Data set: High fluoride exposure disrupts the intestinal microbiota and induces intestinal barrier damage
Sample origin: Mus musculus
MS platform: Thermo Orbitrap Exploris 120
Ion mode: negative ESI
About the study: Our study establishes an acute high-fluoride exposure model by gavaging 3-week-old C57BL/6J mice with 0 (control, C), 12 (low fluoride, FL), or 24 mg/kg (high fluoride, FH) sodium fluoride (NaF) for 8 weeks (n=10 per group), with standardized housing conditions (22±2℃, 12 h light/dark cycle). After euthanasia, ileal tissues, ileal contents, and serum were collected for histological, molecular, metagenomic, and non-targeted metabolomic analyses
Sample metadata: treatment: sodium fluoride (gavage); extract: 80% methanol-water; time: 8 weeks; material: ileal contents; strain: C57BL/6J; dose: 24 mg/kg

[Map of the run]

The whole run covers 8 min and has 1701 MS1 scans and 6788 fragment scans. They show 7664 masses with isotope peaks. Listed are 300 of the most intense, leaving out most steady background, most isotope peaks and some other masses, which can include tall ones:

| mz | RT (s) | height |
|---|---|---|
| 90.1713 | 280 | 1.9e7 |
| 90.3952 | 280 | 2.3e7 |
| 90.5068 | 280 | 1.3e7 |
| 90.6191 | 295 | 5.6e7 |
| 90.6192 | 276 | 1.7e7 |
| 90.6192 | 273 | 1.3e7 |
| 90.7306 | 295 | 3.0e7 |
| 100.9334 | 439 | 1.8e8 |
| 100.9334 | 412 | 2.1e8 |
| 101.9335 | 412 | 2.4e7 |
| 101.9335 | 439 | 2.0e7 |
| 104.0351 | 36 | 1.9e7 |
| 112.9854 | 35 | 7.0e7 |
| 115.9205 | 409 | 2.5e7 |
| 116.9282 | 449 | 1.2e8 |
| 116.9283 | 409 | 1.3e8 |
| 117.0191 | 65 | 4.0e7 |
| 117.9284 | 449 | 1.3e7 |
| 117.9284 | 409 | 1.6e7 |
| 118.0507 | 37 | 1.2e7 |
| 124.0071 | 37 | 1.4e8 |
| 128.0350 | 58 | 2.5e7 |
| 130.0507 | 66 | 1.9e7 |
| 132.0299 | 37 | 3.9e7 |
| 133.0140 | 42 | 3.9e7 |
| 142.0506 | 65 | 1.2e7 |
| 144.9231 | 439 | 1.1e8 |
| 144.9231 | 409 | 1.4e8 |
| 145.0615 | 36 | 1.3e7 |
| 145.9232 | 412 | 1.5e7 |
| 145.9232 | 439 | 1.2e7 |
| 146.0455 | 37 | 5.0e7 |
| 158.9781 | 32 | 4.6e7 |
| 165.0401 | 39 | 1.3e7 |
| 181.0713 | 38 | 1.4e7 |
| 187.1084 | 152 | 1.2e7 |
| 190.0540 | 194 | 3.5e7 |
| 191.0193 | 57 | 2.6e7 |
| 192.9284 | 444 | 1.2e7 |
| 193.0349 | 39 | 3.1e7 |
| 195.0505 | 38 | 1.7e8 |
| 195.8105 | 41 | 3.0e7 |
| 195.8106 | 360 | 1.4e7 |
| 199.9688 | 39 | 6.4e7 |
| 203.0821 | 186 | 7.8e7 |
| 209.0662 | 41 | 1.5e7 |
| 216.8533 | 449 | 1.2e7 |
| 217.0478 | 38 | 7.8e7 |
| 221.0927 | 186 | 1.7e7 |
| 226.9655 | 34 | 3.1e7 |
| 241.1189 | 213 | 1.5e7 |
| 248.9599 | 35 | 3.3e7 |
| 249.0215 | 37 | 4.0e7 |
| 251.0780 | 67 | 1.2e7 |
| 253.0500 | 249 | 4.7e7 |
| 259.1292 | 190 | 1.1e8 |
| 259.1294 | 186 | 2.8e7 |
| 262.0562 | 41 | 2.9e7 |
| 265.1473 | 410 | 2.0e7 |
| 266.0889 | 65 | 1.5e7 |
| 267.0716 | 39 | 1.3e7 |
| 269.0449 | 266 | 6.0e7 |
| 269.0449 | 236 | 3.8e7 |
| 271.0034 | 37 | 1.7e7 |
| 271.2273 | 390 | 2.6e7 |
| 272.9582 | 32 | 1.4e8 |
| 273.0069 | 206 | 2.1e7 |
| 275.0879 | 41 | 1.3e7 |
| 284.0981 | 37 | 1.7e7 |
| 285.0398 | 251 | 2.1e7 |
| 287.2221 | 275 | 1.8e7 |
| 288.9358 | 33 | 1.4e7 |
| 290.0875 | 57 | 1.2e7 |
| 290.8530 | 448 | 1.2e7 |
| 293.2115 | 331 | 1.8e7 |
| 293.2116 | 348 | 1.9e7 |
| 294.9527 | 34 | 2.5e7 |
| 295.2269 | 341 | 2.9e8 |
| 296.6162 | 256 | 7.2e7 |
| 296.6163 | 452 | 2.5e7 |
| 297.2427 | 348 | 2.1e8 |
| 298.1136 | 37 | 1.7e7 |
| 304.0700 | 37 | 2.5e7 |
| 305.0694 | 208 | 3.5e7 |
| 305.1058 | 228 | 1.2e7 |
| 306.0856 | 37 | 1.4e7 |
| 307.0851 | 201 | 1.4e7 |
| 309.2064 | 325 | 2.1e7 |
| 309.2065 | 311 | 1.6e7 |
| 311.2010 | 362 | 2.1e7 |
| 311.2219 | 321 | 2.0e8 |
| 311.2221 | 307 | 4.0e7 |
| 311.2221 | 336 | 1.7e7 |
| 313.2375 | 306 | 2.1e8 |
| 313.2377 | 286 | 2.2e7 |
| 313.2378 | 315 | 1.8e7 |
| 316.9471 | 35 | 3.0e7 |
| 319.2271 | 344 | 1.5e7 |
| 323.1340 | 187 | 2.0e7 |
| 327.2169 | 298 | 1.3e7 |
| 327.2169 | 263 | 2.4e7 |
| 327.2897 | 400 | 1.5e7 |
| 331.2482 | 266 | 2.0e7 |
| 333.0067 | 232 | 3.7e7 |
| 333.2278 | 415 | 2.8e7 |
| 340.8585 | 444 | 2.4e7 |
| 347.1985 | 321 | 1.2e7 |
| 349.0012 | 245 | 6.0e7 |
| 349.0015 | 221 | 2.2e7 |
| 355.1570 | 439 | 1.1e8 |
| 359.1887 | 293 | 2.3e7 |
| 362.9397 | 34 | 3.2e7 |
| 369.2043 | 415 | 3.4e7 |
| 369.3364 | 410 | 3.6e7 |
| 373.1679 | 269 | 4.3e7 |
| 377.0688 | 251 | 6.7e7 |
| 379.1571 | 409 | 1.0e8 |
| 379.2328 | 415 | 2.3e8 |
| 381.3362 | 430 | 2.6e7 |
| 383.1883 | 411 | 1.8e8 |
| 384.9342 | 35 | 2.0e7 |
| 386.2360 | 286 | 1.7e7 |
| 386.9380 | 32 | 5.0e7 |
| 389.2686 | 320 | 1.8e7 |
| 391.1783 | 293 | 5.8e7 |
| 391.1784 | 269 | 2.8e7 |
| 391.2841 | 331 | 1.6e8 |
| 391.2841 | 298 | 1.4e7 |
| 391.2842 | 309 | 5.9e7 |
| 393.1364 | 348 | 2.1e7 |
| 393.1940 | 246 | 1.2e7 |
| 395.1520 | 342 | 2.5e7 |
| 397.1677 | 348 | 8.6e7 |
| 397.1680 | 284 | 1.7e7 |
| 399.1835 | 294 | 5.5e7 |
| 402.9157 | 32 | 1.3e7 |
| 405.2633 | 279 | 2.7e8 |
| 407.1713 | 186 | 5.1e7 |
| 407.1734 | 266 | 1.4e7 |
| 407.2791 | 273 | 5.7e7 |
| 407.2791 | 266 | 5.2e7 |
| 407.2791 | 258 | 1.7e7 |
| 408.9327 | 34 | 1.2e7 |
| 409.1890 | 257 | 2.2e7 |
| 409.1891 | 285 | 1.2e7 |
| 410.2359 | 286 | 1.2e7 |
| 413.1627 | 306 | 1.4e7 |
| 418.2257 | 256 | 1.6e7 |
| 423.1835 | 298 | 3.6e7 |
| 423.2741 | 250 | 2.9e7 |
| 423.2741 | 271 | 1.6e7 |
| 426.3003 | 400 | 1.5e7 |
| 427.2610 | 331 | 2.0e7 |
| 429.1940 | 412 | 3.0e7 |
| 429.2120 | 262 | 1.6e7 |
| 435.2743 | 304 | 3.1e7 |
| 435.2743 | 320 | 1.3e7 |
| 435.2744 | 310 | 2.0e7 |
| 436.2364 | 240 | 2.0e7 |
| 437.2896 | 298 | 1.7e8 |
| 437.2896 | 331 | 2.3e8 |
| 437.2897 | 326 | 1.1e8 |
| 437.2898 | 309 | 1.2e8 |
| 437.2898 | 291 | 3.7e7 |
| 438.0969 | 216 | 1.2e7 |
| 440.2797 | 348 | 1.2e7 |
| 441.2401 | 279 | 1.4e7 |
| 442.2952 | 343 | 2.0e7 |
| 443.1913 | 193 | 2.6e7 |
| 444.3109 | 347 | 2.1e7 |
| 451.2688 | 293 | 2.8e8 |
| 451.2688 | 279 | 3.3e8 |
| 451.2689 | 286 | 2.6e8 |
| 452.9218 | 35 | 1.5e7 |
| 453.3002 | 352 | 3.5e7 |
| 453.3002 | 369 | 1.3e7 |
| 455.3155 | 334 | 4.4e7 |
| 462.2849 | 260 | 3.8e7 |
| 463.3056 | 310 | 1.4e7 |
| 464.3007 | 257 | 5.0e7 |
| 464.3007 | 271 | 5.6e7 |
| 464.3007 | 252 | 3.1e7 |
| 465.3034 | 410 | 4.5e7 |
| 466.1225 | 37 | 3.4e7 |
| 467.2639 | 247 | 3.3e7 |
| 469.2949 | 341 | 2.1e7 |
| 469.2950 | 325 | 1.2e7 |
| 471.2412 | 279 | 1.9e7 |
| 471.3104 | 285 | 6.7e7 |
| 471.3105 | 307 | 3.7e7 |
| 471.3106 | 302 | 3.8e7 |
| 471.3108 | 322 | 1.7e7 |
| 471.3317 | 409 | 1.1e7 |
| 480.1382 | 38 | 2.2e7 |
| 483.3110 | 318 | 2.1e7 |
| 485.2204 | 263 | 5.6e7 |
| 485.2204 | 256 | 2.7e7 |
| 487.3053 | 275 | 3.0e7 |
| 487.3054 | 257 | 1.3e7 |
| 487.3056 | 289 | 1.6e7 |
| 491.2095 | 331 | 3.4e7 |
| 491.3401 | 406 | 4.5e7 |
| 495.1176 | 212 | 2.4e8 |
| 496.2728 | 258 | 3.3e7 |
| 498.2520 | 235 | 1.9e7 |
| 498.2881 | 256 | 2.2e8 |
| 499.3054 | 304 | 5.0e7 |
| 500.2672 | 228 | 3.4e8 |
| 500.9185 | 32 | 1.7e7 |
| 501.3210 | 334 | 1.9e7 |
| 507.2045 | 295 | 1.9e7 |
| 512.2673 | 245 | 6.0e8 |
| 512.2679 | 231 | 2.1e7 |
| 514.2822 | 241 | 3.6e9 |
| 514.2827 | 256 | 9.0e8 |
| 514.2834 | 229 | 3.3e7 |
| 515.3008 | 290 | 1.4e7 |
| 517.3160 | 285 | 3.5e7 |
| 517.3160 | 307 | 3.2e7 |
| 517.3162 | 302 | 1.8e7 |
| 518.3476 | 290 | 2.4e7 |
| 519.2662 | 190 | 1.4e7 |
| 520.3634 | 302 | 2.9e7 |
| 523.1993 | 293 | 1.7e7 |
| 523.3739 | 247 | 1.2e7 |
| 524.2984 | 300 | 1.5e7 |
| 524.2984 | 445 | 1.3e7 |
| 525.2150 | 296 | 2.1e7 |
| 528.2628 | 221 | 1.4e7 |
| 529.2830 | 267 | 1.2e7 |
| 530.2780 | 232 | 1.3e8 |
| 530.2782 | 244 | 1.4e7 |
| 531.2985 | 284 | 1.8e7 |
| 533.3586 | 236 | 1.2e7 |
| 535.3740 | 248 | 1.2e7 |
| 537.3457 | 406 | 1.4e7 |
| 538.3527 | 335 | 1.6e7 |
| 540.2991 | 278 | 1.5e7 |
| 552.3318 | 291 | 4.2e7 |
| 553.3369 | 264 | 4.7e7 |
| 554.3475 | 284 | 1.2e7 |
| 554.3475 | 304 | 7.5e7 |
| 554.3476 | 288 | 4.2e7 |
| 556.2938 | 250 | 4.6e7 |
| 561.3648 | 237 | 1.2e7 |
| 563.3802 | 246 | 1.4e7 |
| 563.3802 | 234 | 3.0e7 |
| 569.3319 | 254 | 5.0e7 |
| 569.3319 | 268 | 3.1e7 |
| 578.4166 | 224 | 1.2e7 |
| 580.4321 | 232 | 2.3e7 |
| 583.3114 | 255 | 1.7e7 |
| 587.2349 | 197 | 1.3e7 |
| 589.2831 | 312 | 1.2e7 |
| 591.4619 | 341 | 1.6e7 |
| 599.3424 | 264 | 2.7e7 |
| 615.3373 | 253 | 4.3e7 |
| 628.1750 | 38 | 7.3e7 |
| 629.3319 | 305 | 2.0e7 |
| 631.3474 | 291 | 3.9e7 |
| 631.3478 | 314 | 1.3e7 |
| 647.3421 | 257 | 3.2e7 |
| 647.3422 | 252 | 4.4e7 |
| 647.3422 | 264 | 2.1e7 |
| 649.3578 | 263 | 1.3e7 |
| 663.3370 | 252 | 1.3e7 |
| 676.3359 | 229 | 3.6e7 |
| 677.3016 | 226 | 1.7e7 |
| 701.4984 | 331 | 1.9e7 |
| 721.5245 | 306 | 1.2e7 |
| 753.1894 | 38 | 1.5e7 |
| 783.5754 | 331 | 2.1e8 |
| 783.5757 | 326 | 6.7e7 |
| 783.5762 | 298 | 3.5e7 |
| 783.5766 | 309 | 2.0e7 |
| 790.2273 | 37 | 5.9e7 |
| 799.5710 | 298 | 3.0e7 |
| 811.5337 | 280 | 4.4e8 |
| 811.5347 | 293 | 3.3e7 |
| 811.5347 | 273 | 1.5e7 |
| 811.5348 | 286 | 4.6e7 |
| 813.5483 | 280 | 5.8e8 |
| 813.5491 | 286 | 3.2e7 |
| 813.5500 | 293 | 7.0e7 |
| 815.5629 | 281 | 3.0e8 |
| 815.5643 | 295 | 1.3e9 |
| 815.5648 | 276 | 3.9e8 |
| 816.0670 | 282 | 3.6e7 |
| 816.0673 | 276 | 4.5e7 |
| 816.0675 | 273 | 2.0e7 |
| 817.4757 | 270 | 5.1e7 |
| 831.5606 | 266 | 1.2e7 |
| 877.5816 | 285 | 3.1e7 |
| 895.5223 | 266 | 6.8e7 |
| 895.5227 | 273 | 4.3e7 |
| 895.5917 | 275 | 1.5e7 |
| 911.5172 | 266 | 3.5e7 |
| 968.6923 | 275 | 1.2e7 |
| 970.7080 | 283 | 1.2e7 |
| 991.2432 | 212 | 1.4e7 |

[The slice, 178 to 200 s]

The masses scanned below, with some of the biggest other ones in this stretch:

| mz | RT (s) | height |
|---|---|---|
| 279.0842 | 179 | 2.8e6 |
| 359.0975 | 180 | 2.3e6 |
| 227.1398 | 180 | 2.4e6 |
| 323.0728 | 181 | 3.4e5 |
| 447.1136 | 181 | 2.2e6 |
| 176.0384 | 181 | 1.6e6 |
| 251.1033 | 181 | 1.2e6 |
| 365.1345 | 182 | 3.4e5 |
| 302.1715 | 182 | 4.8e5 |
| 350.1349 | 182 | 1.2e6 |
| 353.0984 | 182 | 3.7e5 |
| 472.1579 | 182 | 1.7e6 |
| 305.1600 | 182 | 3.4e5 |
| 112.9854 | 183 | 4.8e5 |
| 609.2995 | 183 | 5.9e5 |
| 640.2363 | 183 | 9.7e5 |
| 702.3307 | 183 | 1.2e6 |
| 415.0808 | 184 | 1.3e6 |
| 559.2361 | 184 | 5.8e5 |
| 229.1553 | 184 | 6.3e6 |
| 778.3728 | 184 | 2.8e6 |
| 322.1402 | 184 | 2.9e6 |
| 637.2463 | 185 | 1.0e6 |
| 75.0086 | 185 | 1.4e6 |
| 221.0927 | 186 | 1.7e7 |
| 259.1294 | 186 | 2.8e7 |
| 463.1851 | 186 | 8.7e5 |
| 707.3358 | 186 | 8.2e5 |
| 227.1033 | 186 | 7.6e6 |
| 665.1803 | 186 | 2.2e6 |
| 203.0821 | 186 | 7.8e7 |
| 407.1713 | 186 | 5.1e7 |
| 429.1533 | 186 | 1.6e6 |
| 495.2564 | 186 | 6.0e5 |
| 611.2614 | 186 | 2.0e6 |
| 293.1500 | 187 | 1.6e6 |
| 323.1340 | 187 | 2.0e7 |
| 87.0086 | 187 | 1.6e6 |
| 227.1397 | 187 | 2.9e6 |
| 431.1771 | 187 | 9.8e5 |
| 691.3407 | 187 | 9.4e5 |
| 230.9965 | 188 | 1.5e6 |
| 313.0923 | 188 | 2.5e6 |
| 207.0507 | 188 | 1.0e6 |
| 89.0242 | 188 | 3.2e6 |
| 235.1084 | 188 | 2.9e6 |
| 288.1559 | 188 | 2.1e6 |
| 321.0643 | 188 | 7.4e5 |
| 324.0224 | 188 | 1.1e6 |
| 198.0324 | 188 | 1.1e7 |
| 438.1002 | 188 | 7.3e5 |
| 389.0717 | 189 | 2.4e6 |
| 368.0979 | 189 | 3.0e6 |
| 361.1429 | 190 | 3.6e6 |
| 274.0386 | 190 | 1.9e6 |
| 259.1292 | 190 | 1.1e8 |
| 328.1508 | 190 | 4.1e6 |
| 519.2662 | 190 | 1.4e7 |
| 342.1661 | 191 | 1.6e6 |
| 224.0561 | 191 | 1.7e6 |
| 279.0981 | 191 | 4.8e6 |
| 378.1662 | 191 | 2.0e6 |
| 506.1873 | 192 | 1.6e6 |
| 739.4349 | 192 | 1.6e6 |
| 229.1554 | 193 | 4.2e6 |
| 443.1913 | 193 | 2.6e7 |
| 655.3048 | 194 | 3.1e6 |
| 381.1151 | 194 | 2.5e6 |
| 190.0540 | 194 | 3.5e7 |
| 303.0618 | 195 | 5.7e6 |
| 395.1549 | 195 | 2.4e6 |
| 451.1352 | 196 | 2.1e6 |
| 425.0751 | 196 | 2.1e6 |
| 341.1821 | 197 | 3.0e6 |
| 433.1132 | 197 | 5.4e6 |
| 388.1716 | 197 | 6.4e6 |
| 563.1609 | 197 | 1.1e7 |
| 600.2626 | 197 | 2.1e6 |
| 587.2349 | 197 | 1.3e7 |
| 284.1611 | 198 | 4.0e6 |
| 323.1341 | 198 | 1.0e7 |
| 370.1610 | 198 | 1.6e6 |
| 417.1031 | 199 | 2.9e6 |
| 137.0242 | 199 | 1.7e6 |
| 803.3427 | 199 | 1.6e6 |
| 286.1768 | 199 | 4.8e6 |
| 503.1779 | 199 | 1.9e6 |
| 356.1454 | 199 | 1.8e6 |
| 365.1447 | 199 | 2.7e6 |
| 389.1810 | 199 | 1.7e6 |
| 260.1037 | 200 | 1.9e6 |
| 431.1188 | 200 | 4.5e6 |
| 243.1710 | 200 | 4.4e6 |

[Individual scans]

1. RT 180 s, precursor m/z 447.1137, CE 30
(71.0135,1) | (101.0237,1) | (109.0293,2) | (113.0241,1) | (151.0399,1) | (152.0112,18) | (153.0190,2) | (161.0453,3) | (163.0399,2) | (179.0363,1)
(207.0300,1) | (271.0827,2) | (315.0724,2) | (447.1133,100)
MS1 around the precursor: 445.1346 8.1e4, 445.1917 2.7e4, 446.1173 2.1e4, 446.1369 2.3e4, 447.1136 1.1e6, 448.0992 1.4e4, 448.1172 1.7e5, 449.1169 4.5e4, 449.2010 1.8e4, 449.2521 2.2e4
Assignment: Tentatively O=C(O)c1cc(OC2OC(CO)C(O)C(O)C2OC2OCC(O)(CO)C2O)ccc1O or a related isomer (C18H24O13, [M-H]-). Estimated probability 0.51. Likely class: Organooxygen compounds.
Assigned peaks:
m/z 101.0237 C4H5O3-
m/z 109.0293 C6H5O2-
m/z 151.0399 C8H7O3-
m/z 152.0112 C7H4O4-•
m/z 153.0190 C7H5O4-
m/z 161.0453 C6H9O5-
m/z 163.0399 C9H7O3-
m/z 207.0300 C10H7O5-
m/z 271.0827 C12H15O7- (C6H8O6 lost)
m/z 315.0724 C13H15O9- (C5H8O4 lost)
m/z 447.1133 C18H23O13- (precursor)
Possible structures for C18H24O13 [M-H]- (probability):
0.34 O=C(O)c1cc(OC2OC(CO)C(O)C(O)C2OC2OCC(O)(CO)C2O)ccc1O
0.66 something else

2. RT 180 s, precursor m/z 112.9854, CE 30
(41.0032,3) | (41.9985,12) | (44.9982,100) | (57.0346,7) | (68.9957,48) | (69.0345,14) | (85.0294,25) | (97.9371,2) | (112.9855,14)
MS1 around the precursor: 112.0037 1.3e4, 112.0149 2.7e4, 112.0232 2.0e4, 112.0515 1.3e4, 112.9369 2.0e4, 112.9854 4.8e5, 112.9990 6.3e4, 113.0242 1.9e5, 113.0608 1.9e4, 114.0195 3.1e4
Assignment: C2F3O2-; most likely C2HF3O2 as [M-H]-. No structure assigned. Much of the strong signal is not assigned to this ion.

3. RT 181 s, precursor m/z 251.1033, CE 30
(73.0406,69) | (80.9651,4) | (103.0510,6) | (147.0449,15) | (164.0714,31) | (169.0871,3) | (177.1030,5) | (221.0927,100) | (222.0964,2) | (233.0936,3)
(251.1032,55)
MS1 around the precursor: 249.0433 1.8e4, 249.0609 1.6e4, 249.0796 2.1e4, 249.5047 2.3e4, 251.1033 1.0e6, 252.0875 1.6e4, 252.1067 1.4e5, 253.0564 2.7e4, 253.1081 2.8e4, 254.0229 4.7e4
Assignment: Likely Ser-phe, NC(CO)C(=O)NC(Cc1ccccc1)C(=O)O or a close isomer (C12H16N2O4, [M-H]-). Estimated probability 0.89. Likely class: Carboxylic acids and derivatives.
Assigned peaks:
m/z 73.0406 C2H5N2O- (C10H10O3 lost)
m/z 103.0510 C3H7N2O2- (C9H8O2 lost)
m/z 147.0449 C9H7O2- (C3H8N2O2 lost)
m/z 164.0714 C9H10NO2- (C3H5NO2 lost)
m/z 177.1030 C10H13N2O- (C2H2O3 lost)
m/z 221.0927 C11H13N2O3- (CH2O lost)
m/z 251.1032 C12H15N2O4- (precursor)

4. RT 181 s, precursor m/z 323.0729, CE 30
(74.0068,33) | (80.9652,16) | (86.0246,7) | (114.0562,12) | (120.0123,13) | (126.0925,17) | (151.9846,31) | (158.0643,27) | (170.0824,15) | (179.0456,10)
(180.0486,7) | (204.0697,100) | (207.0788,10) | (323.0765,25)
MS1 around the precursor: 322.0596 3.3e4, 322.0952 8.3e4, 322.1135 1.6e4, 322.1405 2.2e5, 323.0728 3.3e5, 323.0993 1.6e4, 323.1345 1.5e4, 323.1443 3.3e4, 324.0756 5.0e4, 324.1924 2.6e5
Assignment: Candidate ion formulas, none certain: C11H19N2O5S2-, score 0.58. Top candidate: [M-H]- of C11H20N2O5S2. Assuming C11H19N2O5S2-: assigned ions: 204.0697 C8H14NO3S-, 180.0486 C9H10NOS-, 179.0456 C8H7N2O3-, 170.0824 C8H12NO3-, 158.0643 C7H12NOS-, 151.9846 C3H6NO2S2-, 126.0925 C7H12NO-, 120.0123 C3H6NO2S-, 114.0562 C5H8NO2-, 86.0246 C3H4NO2-, 80.9652 HO3S-, 74.0068 C2H4NS-.

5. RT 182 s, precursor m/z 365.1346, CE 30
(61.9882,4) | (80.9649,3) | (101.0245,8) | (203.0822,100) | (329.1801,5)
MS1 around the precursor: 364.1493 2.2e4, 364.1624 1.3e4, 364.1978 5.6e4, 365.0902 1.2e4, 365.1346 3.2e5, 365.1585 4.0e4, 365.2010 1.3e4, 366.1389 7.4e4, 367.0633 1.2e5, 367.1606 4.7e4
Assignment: Best ion formula, uncertain: C17H21N2O7-. Estimated probability 0.81.
Assigned peaks:
m/z 101.0245 C4H5O3-
m/z 203.0822 C11H11N2O2- (C6H10O5 lost)

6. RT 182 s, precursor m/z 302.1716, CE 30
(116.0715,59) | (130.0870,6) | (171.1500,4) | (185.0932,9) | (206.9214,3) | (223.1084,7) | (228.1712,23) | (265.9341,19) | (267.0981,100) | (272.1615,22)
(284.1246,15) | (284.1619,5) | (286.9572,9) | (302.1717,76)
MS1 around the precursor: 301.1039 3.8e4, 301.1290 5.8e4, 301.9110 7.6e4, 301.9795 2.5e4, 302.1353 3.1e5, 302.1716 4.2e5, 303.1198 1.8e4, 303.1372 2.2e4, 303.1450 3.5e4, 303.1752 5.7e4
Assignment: Best ion formula, uncertain: C13H24N3O5-. The spectrum may be mixed.

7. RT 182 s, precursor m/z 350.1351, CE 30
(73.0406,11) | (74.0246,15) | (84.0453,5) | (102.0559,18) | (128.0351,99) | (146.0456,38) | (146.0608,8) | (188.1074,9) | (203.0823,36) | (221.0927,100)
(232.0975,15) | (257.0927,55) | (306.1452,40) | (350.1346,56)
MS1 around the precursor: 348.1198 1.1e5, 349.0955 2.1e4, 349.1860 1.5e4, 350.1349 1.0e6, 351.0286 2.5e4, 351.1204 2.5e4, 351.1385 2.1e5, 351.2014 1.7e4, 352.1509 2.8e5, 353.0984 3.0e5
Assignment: Tentatively Gly-Phe-Glu, NCC(=O)NC(Cc1ccccc1)C(=O)NC(CCC(=O)O)C(=O)O or a related isomer (C16H21N3O6, [M-H]-). Estimated probability 0.67.
Assigned peaks:
m/z 73.0406 C2H5N2O-
m/z 74.0246 C2H4NO2-
m/z 84.0453 C4H6NO-
m/z 102.0559 C4H8NO2-
m/z 128.0351 C5H6NO3-
m/z 146.0456 C5H8NO4-
m/z 146.0608 C9H8NO-
m/z 188.1074 C12H14NO- (C4H6N2O5 lost)
m/z 203.0823 C11H11N2O2- (C5H9NO4 lost)
m/z 221.0927 C11H13N2O3- (C5H7NO3 lost)
m/z 232.0975 C13H14NO3- (C3H6N2O3 lost)
m/z 257.0927 C14H13N2O3- (C2H7NO3 lost)
m/z 306.1452 C15H20N3O4- (CO2 lost)
m/z 350.1346 C16H20N3O6- (precursor)

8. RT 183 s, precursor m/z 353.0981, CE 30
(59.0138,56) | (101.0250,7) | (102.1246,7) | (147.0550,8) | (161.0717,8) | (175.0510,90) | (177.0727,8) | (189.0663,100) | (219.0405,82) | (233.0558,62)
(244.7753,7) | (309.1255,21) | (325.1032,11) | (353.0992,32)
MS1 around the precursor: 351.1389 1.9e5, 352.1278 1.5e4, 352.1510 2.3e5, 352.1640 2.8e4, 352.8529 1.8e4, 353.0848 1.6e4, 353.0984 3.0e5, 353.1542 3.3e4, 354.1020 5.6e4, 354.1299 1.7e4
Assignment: C15H17N2O8-; most likely C13H14N2O6 as [M+CH3COO]-. No structure assigned. Another ion of the same compound would help confirm this. Estimated probability 0.82.
Assigned peaks:
m/z 59.0138 C2H3O2-
m/z 101.0250 C4H5O3-
m/z 161.0717 C9H9N2O- (C6H8O7 lost)
m/z 175.0510 C9H7N2O2- (C6H10O6 lost)
m/z 189.0663 C10H9N2O2- (C5H8O6 lost)
m/z 219.0405 C10H7N2O4- (C5H10O4 lost)
m/z 233.0558 C11H9N2O4- (C4H8O4 lost)
m/z 325.1032 C14H17N2O7- (CO lost)
m/z 353.0992 C15H17N2O8- (precursor)

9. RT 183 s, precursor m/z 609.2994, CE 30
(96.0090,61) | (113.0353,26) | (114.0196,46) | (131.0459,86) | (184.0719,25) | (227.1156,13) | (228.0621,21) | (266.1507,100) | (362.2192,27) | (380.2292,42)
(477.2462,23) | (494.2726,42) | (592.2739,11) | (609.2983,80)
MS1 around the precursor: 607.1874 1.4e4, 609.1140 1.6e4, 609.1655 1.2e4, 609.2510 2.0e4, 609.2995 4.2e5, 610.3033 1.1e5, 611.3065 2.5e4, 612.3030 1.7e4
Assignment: Candidate ion formulas, none certain: C26H41N8O9-, score 0.23. Mass differences fit NH3 to 592.2739. By mass alone: 114.0196 C4H4NO3-, 113.0353 C4H5N2O2-, 96.0090 C4H2NO2-.

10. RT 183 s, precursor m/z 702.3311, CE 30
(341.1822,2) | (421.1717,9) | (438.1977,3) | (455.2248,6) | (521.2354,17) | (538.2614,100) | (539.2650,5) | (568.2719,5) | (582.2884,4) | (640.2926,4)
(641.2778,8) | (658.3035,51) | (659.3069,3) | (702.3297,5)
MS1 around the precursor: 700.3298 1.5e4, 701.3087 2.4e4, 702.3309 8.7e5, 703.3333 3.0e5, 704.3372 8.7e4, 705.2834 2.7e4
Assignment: Candidate ion formulas, none certain: C37H52NO10S-, score 0.08.

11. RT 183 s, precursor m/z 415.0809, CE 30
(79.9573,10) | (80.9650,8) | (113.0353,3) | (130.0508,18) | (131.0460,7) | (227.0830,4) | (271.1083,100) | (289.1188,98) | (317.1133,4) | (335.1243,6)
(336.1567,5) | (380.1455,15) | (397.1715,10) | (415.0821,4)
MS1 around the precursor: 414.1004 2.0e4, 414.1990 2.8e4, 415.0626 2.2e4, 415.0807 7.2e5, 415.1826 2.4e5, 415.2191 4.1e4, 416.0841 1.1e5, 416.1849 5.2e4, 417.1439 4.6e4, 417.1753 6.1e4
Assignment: Best ion formula, uncertain: C16H19N2O9S-. Estimated probability 0.51.
Assigned peaks:
m/z 80.9650 HO3S-
m/z 130.0508 C5H8NO3-
m/z 131.0460 C4H7N2O3-
m/z 271.1083 C15H15N2O3- (CH4O6S lost)
m/z 289.1188 C15H17N2O4- (CH2O5S lost)
m/z 317.1133 C16H17N2O5- (H2O4S lost)
m/z 335.1243 C16H19N2O6- (SO3 lost)
m/z 415.0821 C16H19N2O9S- (precursor)

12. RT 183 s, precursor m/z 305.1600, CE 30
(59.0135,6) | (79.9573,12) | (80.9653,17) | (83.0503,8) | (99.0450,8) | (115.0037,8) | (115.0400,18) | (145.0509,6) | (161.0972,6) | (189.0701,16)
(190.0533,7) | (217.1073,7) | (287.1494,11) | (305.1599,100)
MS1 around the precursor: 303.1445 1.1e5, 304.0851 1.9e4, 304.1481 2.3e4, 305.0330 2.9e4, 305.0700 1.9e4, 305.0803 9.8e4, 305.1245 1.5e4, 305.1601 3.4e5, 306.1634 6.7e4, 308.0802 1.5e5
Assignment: Best ion formula, uncertain: C14H25O7-. Estimated probability 0.69.
Assigned peaks:
m/z 59.0135 C2H3O2-
m/z 83.0503 C5H7O-
m/z 99.0450 C5H7O2-
m/z 115.0037 C4H3O4- (C10H22O3 lost)
m/z 115.0400 C5H7O3- (C9H18O4 lost)
m/z 145.0509 C6H9O4- (C8H16O3 lost)
m/z 161.0972 C11H13O-
m/z 217.1073 C10H17O5- (C4H8O2 lost)
m/z 287.1494 C14H23O6- (H2O lost)
m/z 305.1599 C14H25O7- (precursor)

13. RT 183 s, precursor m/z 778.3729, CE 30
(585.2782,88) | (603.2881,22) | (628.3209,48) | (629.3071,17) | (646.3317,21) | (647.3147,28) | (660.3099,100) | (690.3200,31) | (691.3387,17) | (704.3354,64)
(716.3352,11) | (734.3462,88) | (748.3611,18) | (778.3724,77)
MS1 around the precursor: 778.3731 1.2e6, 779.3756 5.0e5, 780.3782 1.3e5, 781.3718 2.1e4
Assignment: Mass differences fit CH2O to 748.3611, C5H8O4 to 646.3317.

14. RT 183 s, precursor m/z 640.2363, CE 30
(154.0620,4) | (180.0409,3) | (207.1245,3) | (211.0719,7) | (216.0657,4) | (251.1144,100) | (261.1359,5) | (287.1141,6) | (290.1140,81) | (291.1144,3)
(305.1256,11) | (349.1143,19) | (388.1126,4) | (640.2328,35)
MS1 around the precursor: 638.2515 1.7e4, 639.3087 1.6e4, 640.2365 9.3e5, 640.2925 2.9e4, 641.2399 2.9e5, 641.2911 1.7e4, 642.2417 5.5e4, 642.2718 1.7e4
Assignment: Unknown.

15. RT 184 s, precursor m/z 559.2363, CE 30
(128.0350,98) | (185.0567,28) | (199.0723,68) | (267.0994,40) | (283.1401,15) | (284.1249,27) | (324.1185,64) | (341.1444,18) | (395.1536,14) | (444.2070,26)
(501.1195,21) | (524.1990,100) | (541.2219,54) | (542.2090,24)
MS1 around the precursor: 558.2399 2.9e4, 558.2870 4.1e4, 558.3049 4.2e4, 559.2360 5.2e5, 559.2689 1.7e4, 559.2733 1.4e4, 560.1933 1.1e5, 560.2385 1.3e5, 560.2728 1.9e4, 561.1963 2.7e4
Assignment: Candidate ion formulas, none certain: C24H40N4O7PS-, score 0.25. Mass differences fit NH3 to 542.2090, H2O + NH3 to 524.1990. By mass alone: 128.0350 C5H6NO3-.

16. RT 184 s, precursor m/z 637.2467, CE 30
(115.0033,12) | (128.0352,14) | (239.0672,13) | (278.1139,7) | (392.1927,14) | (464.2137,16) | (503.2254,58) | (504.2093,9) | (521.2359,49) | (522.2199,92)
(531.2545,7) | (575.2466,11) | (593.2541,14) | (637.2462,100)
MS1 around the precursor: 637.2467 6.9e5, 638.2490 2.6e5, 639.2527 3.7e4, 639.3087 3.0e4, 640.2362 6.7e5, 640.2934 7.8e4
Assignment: By mass alone: 128.0352 C5H6NO3-, 115.0033 C4H3O4-.

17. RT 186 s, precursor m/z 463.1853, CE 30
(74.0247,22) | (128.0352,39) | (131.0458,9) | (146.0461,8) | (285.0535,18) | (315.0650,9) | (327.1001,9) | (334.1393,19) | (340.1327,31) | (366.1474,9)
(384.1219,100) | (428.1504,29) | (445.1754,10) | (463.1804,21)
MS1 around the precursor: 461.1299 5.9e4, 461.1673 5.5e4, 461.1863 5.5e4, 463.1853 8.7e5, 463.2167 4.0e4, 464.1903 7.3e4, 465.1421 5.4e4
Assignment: By mass alone: 128.0352 C5H6NO3-, 74.0247 C2H4NO2-. Commonly read as 74.0247 (glycinate), though other structures fit.

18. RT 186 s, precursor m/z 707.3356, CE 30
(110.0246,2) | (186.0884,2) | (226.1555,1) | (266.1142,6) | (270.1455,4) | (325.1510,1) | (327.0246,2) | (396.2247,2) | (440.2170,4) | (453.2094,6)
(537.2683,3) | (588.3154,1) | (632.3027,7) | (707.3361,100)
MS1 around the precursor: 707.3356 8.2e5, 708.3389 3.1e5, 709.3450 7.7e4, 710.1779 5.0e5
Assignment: Mass differences fit C2H5NO2 to 632.3027. By mass alone: 110.0246 C5H4NO2-.

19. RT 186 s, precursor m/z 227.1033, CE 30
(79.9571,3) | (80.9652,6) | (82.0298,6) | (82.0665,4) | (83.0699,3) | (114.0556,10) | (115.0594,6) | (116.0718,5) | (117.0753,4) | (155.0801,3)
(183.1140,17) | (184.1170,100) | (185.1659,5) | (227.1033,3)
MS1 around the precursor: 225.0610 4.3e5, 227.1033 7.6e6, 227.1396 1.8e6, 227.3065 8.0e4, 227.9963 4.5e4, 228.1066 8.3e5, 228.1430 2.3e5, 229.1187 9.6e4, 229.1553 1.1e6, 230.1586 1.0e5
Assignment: Ion formula C10H15N2O4-; adduct and structure open. Possibly formed in the source. Much of the strong signal is not assigned to this ion.

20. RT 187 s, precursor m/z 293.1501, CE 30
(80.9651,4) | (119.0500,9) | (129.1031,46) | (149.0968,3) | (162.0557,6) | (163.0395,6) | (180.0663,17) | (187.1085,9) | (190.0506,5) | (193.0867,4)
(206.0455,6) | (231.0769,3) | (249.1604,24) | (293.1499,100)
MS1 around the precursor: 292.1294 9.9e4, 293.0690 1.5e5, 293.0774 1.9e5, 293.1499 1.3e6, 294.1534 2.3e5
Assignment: C15H21N2O4-; most likely C15H22N2O4 as [M-H]-. No structure assigned. Estimated probability 0.96. Likely class: Carboxylic acids and derivatives.
Assigned peaks:
m/z 119.0500 C8H7O- (C7H14N2O3 lost)
m/z 129.1031 C6H13N2O- (C9H8O3 lost)
m/z 149.0968 C10H13O- (C5H8N2O3 lost)
m/z 162.0557 C9H8NO2- (C6H13NO2 lost)
m/z 163.0395 C9H7O3- (C6H14N2O lost)
m/z 180.0663 C9H10NO3- (C6H11NO lost)
m/z 187.1085 C8H15N2O3- (C7H6O lost)
m/z 190.0506 C10H8NO3- (C5H13NO lost)
m/z 193.0867 C11H13O3- (C4H8N2O lost)
m/z 206.0455 C10H8NO4- (C5H13N lost)
m/z 231.0769 C12H11N2O3-
m/z 249.1604 C14H21N2O2- (CO2 lost)
m/z 293.1499 C15H21N2O4- (precursor)

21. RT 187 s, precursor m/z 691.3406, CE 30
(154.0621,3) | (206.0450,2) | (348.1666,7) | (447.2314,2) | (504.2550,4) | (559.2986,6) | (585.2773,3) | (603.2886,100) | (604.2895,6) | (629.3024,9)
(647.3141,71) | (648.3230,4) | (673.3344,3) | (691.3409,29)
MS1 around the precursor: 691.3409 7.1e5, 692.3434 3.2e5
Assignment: Best ion formula, uncertain: C31H47N8O10-. Estimated probability 0.60.
Assigned peaks:
m/z 559.2986 C26H39N8O6- (C5H8O4 lost)
m/z 603.2886 C27H39N8O8- (C4H8O2 lost)
m/z 629.3024 C29H41N8O8- (C2H6O2 lost)
m/z 647.3141 C29H43N8O9- (C2H4O lost)
m/z 691.3409 C31H47N8O10- (precursor)

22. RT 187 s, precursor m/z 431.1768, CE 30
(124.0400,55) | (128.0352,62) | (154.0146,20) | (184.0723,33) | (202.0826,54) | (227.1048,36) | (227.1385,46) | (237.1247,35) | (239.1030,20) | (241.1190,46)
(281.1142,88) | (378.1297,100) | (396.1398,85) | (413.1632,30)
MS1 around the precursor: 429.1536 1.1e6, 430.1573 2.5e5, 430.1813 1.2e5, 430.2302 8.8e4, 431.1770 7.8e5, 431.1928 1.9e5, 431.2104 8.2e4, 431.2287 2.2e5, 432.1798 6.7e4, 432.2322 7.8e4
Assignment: Candidate ion formulas, none certain: C17H27N4O9-, score 0.16. Mass differences fit H2O + NH3 to 396.1398. By mass alone: 154.0146 C6H4NO4-, 128.0352 C5H6NO3-, 124.0400 C6H6NO2-.

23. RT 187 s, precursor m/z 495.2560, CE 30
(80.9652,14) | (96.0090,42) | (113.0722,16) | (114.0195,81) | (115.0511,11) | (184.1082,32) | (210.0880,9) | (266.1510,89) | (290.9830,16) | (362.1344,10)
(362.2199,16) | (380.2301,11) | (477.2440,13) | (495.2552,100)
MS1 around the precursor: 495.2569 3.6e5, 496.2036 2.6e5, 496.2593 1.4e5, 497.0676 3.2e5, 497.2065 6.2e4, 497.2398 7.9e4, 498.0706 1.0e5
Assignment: Best ion formula, uncertain: C22H35N6O7-. Estimated probability 0.70.
Assigned peaks:
m/z 96.0090 C4H2NO2-
m/z 113.0722 C5H9N2O-
m/z 114.0195 C4H4NO3-
m/z 115.0511 C4H7N2O2-
m/z 184.1082 C8H14N3O2-
m/z 210.0880 C9H12N3O3-
m/z 266.1510 C13H20N3O3-
m/z 362.1344 C17H20N3O6- (C5H15N3O lost)
m/z 362.2199 C18H28N5O3- (C4H7NO4 lost)
m/z 380.2301 C18H30N5O4- (C4H5NO3 lost)
m/z 495.2552 C22H35N6O7- (precursor)
Possible structures for C22H36N6O7 [M-H]- (probability):
0.10 CCC(C)C(NC(=O)C1CCCN1C(=O)CN)C(=O)N1CCCC1C(=O)NC(CC(N)=O)C(=O)O
0.09 CCC(C)C(NC(=O)CNC(=O)C1CCCN1)C(=O)N1CCCC1C(=O)NC(CC(N)=O)C(=O)O (in silico)
0.04 CC(NC(=O)C1CCCN1C(=O)C(N)C(C)C)C(=O)N1CCCC1C(=O)NC(CC(N)=O)C(=O)O (in silico)
0.77 something else

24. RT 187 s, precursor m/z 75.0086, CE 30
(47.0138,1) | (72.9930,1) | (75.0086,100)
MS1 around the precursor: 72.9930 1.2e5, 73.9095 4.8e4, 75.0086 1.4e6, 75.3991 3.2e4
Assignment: Ion formula C2H3O3-; adduct and structure open. This scan alone may not settle the call.

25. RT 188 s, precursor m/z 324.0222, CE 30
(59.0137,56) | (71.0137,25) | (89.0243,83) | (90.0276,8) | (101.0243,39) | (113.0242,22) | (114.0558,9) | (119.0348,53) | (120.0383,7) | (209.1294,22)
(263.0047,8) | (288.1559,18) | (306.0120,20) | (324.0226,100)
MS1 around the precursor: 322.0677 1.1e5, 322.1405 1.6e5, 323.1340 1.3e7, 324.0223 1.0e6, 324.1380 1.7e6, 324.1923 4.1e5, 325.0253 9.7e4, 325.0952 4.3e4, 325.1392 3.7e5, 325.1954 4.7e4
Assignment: Tentatively Urothion, CSc1c(C(O)CO)sc2nc3nc(N)[nH]c(=O)c3nc12 (C11H11N5O3S2, [M-H]-). This scan alone may not settle the call. Estimated probability 0.66. The spectrum may be mixed.
Assigned peaks:
m/z 59.0137 C2H3O2-
m/z 71.0137 C3H3O2-
m/z 89.0243 C3H5O3-
m/z 101.0243 C4H5O3-
m/z 113.0242 C5H5O3-
m/z 306.0120 C11H8N5O2S2- (H2O lost)
m/z 324.0226 C11H10N5O3S2- (precursor)
Possible structures for C11H11N5O3S2 [M-H]- (probability):
0.66 Urothion, CSc1c(C(O)CO)sc2nc3nc(N)[nH]c(=O)c3nc12
0.34 something else

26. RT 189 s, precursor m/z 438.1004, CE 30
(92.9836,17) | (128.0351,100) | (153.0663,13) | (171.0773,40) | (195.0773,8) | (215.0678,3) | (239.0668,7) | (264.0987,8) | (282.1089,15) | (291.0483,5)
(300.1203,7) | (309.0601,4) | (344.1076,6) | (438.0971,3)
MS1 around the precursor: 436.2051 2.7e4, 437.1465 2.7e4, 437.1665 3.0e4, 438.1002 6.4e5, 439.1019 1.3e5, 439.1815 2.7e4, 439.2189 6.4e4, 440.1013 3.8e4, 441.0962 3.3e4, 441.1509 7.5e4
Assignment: Candidate ion formulas, none certain: C15H16N7O9-, score 0.12; C15H24N3O8S2-, score 0.08. By mass alone: 171.0773 C7H11N2O3-, 153.0663 C7H9N2O2-, 128.0351 C5H6NO3-.

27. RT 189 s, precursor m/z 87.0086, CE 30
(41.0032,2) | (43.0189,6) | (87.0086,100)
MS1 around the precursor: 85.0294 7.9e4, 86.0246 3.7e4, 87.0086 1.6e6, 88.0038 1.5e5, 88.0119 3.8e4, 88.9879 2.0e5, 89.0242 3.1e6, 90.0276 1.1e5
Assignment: Ion formula C3H3O3-; adduct and structure open. Estimated probability 1.00.
Assigned peaks:
m/z 41.0032 C2HO- (CH2O2 lost)
m/z 43.0189 C2H3O- (CO2 lost)
m/z 87.0086 C3H3O3- (precursor)

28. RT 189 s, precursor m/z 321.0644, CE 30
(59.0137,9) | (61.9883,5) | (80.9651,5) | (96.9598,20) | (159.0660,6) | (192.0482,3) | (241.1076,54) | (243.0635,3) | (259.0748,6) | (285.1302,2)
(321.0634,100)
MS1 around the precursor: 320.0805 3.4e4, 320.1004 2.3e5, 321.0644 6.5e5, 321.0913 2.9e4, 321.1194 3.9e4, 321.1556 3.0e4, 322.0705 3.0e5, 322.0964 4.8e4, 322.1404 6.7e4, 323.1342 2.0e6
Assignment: Mass differences fit SO3 to 241.1076. By mass alone: 159.0660 C7H11O4-, 59.0137 C2H3O2-.

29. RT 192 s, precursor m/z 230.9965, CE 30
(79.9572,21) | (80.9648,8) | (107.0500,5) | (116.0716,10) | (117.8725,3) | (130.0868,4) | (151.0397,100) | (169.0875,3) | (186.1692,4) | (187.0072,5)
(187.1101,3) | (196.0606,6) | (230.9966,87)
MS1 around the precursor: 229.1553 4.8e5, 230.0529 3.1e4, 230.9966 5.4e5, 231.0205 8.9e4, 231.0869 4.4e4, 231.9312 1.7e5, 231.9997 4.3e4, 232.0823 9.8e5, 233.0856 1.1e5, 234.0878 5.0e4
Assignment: C8H7O6S-; most likely C8H8O6S as [M-H]-. No structure assigned. Estimated probability 0.96.
Assigned peaks:
m/z 80.9648 HO3S- (C8H6O3 lost)
m/z 107.0500 C7H7O- (CO5S lost)
m/z 151.0397 C8H7O3- (SO3 lost)
m/z 187.0072 C7H7O4S- (CO2 lost)
m/z 230.9966 C8H7O6S- (precursor)
Possible structures for C8H8O6S [M-H]- (probability):
0.35 2-[4-(sulfooxy)phenyl]acetic acid, O=C(O)Cc1ccc(OS(=O)(=O)O)cc1
0.04 3-Hydroxyphenylaceitic acid sulfate, O=C(O)Cc1cccc(OS(=O)(=O)O)c1
0.61 something else

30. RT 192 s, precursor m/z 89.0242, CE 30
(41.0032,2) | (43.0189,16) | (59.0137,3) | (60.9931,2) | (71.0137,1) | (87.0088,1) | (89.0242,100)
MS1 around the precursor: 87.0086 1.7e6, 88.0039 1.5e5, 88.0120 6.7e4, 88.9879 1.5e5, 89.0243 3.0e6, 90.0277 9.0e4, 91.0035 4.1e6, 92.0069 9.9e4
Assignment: Ion formula C3H5O3-; adduct and structure open. Possibly formed in the source. Estimated probability 1.00.
Assigned peaks:
m/z 41.0032 C2HO- (CH4O2 lost)
m/z 43.0189 C2H3O- (CH2O2 lost)
m/z 59.0137 C2H3O2- (CH2O lost)
m/z 60.9931 CHO3- (C2H4 lost)
m/z 71.0137 C3H3O2- (H2O lost)
m/z 89.0242 C3H5O3- (precursor)

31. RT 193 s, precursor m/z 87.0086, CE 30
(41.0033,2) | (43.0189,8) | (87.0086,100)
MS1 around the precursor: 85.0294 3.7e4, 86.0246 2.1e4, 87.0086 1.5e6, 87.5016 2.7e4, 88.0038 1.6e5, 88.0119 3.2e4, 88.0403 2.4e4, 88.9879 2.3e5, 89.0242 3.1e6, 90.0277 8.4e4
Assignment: Ion formula C3H3O3-; adduct and structure open. Estimated probability 1.00.
Assigned peaks:
m/z 41.0033 C2HO- (CH2O2 lost)
m/z 43.0189 C2H3O- (CO2 lost)
m/z 87.0086 C3H3O3- (precursor)

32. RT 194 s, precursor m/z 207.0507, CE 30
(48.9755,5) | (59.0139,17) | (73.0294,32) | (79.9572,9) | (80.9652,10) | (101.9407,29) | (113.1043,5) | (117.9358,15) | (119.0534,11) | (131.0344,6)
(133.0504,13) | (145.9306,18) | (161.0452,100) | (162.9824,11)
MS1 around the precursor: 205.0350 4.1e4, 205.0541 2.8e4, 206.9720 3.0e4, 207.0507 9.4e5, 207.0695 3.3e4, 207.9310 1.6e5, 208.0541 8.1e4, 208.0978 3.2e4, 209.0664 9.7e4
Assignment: Ion formula C7H11O7-; adduct and structure open. Estimated probability 1.00.
Assigned peaks:
m/z 59.0139 C2H3O2- (C5H8O5 lost)
m/z 73.0294 C3H5O2- (C4H6O5 lost)
m/z 131.0344 C5H7O4- (C2H4O3 lost)
m/z 133.0504 C5H9O4- (C2H2O3 lost)
m/z 161.0452 C6H9O5- (CH2O2 lost)

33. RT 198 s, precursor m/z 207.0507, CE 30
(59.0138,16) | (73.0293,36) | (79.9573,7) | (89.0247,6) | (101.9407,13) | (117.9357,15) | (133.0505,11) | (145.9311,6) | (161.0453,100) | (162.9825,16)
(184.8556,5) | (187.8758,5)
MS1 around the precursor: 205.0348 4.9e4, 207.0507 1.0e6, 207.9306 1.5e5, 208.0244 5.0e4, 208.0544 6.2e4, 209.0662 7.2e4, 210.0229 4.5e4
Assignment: Ion formula C7H11O7-; adduct and structure open. Estimated probability 1.00.
Assigned peaks:
m/z 59.0138 C2H3O2- (C5H8O5 lost)
m/z 73.0293 C3H5O2- (C4H6O5 lost)
m/z 89.0247 C3H5O3- (C4H6O4 lost)
m/z 133.0505 C5H9O4- (C2H2O3 lost)
m/z 161.0453 C6H9O5- (CH2O2 lost)

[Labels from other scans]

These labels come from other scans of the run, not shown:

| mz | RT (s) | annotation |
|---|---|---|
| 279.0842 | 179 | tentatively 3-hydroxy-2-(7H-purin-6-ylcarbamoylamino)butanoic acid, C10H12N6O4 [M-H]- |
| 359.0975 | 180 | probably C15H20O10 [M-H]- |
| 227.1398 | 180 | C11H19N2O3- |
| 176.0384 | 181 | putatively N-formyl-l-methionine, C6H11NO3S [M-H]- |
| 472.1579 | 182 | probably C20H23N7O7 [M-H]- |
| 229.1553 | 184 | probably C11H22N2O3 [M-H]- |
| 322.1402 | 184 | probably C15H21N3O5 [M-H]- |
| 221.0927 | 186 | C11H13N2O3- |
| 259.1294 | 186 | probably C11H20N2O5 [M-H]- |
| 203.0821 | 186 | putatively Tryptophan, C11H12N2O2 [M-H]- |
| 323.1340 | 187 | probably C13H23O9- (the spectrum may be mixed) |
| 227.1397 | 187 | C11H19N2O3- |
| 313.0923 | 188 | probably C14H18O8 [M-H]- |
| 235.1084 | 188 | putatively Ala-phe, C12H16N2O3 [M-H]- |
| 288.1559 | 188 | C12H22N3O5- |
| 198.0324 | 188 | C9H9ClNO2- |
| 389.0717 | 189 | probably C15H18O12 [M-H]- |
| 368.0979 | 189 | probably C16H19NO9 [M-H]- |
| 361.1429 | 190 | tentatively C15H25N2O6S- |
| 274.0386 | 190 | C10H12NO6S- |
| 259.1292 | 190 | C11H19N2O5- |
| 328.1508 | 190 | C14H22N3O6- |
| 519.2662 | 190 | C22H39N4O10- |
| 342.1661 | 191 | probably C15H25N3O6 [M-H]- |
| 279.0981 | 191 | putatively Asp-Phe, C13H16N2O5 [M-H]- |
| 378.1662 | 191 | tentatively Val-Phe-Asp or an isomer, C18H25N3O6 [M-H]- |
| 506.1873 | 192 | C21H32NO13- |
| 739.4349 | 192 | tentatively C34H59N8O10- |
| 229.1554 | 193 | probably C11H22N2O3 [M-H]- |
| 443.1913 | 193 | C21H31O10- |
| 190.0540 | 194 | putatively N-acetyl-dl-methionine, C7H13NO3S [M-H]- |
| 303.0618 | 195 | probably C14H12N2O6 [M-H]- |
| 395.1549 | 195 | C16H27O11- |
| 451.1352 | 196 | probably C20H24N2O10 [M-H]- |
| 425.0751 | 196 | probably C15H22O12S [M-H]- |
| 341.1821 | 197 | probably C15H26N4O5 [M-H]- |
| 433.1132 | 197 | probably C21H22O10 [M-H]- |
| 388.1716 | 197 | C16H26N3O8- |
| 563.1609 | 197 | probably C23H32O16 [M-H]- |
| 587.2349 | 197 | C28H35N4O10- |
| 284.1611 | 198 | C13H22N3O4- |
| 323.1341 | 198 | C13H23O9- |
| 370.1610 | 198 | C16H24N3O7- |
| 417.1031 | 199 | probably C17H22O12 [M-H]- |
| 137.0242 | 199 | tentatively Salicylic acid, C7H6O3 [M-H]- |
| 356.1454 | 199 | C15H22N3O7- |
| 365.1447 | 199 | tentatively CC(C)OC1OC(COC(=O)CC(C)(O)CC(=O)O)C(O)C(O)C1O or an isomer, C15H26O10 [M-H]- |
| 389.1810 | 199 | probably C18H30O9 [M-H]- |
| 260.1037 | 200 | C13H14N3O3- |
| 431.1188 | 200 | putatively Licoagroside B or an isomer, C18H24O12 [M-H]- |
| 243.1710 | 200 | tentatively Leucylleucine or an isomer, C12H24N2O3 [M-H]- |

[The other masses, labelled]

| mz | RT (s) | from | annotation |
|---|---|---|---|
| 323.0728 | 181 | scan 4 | no label |
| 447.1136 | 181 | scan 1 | tentatively O=C(O)c1cc(OC2OC(CO)C(O)C(O)C2OC2OCC(O)(CO)C2O)ccc1O or an isomer, C18H24O13 [M-H]- |
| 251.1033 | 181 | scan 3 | likely Ser-phe or an isomer, C12H16N2O4 [M-H]- |
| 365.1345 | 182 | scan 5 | tentatively C17H21N2O7- |
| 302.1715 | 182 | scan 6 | tentatively C13H24N3O5- (the spectrum may be mixed) |
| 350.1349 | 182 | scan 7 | tentatively Gly-Phe-Glu or an isomer, C16H21N3O6 [M-H]- |
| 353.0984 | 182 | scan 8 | probably C13H14N2O6 [M+CH3COO]- |
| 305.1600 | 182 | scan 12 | tentatively C14H25O7- |
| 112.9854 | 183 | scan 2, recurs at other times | probably C2HF3O2 [M-H]- (the spectrum may be mixed) (perhaps background, or a peak's tail) |
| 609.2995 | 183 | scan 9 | no label |
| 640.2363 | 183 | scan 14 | no label |
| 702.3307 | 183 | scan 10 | no label |
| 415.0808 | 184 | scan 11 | tentatively C16H19N2O9S- |
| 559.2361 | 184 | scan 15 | no label |
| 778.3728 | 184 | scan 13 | no label |
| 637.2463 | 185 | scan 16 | no label |
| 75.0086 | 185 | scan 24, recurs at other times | probably C2H3O3- (perhaps background, or a peak's tail) |
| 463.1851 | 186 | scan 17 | no label |
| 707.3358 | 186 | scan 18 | no label |
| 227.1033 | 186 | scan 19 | probably C10H15N2O4- (the spectrum may be mixed) |
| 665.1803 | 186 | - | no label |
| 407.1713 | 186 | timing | probably [2M-H]- of the molecule that gives 203.0821 (putatively Tryptophan) |
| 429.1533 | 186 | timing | probably [2M+Na-2H]- of the molecule that gives 203.0821 (putatively Tryptophan) |
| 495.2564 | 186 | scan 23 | tentatively C22H35N6O7- |
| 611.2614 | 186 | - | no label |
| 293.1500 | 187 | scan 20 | probably C15H22N2O4 [M-H]- |
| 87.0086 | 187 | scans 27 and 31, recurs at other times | C3H3O3- (perhaps background, or a peak's tail) |
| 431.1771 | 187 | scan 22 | no label |
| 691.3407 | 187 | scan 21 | tentatively C31H47N8O10- |
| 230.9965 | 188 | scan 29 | probably C8H8O6S [M-H]- |
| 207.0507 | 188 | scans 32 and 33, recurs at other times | C7H11O7- (perhaps background, or a peak's tail) |
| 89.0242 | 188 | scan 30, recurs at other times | C3H5O3- (perhaps background, or a peak's tail) |
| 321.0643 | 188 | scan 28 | no label |
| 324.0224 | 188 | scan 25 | tentatively Urothion, C11H11N5O3S2 [M-H]- (the spectrum may be mixed) |
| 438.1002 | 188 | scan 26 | no label |
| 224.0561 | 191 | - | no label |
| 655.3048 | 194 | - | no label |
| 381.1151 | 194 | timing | probably [2M-H]- of the molecule that gives 190.0540 (putatively N-acetyl-dl-methionine) |
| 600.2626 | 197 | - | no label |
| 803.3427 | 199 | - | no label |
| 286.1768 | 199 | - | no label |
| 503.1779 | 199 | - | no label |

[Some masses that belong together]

- At 186 s, 3 masses probably come from one molecule, putatively Tryptophan (C11H12N2O2): 203.0821 [M-H]-, 407.1713 [2M-H]- and 429.1533 [2M+Na-2H]-.
- At 194 s, 2 masses probably come from one molecule, putatively N-acetyl-dl-methionine (C7H13NO3S): 190.0540 [M-H]- and 381.1151 [2M-H]-.